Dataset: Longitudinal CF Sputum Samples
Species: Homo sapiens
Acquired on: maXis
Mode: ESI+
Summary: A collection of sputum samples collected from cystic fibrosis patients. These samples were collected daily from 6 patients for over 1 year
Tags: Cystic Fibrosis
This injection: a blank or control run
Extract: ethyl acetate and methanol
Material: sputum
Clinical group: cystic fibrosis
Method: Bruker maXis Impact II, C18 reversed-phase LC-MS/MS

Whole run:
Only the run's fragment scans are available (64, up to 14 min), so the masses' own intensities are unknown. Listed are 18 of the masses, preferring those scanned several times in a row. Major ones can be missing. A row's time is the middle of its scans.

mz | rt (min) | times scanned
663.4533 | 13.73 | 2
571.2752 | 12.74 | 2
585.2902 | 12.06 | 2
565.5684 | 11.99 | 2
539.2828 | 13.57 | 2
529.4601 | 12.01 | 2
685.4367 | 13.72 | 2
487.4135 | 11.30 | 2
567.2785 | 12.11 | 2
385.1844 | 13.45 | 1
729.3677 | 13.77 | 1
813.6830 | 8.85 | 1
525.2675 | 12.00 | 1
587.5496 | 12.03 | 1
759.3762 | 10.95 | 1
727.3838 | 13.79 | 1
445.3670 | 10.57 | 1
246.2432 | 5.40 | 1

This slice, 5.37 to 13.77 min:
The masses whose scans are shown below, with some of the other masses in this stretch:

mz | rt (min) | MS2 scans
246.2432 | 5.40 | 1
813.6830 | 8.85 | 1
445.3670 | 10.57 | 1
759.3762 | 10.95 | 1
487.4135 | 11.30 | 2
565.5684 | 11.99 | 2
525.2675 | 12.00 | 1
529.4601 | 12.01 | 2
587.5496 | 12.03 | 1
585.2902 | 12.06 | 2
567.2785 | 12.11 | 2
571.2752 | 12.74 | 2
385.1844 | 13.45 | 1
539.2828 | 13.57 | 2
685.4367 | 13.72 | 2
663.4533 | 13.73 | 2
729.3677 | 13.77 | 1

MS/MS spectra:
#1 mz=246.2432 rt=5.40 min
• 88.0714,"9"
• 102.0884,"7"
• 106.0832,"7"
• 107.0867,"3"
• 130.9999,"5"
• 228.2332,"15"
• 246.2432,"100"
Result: Composition C14H32NO2+; not identified further. This scan alone may not settle the call.

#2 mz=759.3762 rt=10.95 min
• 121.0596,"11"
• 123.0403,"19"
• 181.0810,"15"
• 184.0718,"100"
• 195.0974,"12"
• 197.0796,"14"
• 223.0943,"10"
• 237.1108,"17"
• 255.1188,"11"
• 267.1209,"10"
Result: Unknown.

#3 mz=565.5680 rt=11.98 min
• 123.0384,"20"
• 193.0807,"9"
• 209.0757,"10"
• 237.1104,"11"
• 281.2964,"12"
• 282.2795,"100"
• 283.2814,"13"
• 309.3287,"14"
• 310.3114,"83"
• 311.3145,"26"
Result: Tentative composition C36H73N2O2+. This scan alone may not settle the call. Estimated probability 0.77.
Possible structures for C36H72N2O2 [M+H]+ (probability):
N-[2-(hexadecanoylamino)ethyl]octadecanamide, CCCCCCCCCCCCCCCCCC(=O)NCCNC(=O)CCCCCCCCCCCCCCC: 0.14
N-[4-(hexadecanoylamino)butyl]hexadecanamide, CCCCCCCCCCCCCCCC(=O)NCCCCNC(=O)CCCCCCCCCCCCCCC: 0.07
not listed: 0.79
Peaks:
310.3114: C20H40NO+
282.2795: C18H36NO+
281.2964: C18H37N2+

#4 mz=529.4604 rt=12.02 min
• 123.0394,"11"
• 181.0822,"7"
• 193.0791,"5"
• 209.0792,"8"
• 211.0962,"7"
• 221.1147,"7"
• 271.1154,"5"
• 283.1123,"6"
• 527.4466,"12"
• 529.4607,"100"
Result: Tentative composition C33H62NaO3+. Another ion of the same compound would help confirm this.

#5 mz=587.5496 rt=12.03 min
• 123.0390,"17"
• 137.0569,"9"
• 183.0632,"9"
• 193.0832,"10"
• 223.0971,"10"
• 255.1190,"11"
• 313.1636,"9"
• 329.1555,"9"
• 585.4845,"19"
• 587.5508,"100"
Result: Tentative composition C36H72N2NaO2+. Another ion of the same compound would help confirm this.

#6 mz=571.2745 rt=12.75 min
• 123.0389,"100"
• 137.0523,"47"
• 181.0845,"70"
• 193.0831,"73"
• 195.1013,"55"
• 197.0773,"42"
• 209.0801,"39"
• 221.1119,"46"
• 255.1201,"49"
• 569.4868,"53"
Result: Ranked ion formulas (unconfirmed): C25H45N2NaO9P+ 0.08.

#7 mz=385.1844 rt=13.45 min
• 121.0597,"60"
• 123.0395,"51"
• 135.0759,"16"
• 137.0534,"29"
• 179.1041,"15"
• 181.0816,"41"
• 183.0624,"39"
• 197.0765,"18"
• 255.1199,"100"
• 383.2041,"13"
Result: Tentative composition C17H30NaO8+. Estimated probability 0.60.
Peaks:
197.0765: C8H14NaO4+
183.0624: C7H12NaO4+
181.0816: C8H14NaO3+
179.1041: C9H16NaO2+

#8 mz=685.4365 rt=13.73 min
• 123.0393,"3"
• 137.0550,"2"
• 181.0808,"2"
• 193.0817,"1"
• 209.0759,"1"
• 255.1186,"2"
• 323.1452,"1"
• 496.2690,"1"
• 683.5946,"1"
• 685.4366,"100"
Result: Composition C42H63NaO4P+; not identified further. Another ion of the same compound would help confirm this.

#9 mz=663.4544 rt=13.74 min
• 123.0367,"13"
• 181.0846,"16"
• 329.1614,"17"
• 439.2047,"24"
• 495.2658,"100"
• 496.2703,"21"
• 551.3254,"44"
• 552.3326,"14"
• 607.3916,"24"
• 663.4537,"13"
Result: Tentatively Tris(2,4-di-tert-butylphenyl)phosphate, CC(C)(C)c1ccc(OP(=O)(Oc2ccc(C(C)(C)C)cc2C(C)(C)C)Oc2ccc(C(C)(C)C)cc2C(C)(C)C)c(C(C)(C)C)c1 (C42H63O4P, [M+H]+). Estimated probability 0.55.
Possible structures for C42H63O4P [M+H]+ (probability):
Tris(2,4-di-tert-butylphenyl)phosphate, CC(C)(C)c1ccc(OP(=O)(Oc2ccc(C(C)(C)C)cc2C(C)(C)C)Oc2ccc(C(C)(C)C)cc2C(C)(C)C)c(C(C)(C)C)c1: 0.55
tris(2,6-ditert-butylphenyl) phosphate, CC(C)(C)c1cccc(C(C)(C)C)c1OP(=O)(Oc1c(C(C)(C)C)cccc1C(C)(C)C)Oc1c(C(C)(C)C)cccc1C(C)(C)C: 0.03
not listed: 0.42
Peaks:
663.4537: C42H64O4P+ (precursor)
607.3916: C38H56O4P+ (loss of C4H8)
551.3254: C34H48O4P+
495.2658: C30H40O4P+
439.2047: C26H32O4P+

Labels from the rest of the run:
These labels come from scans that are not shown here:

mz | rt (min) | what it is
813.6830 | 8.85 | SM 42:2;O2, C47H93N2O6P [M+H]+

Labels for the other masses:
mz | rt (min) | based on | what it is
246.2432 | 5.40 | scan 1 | probably C14H32NO2+
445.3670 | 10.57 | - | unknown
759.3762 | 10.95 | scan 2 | unknown
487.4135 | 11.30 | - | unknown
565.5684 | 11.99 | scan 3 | tentatively C36H73N2O2+
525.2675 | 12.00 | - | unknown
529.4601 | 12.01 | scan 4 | tentatively C33H62NaO3+
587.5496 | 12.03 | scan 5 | tentatively C36H72N2NaO2+
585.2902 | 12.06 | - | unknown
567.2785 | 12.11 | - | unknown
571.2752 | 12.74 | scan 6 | unknown
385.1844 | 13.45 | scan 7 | tentatively C17H30NaO8+
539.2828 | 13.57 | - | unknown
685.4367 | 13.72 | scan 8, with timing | probably [M+Na]+ of the molecule that gives 663.4533 (tentatively Tris(2,4-di-tert-butylphenyl)phosphate), usually a lab contaminant
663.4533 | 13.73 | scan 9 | tentatively Tris(2,4-di-tert-butylphenyl)phosphate, C42H63O4P [M+H]+, usually a lab contaminant
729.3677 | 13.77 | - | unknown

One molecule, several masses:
- At 13.73 min, 2 masses probably come from one molecule, tentatively Tris(2,4-di-tert-butylphenyl)phosphate (C42H63O4P), usually a lab contaminant: 663.4533 [M+H]+ and 685.4367 [M+Na]+.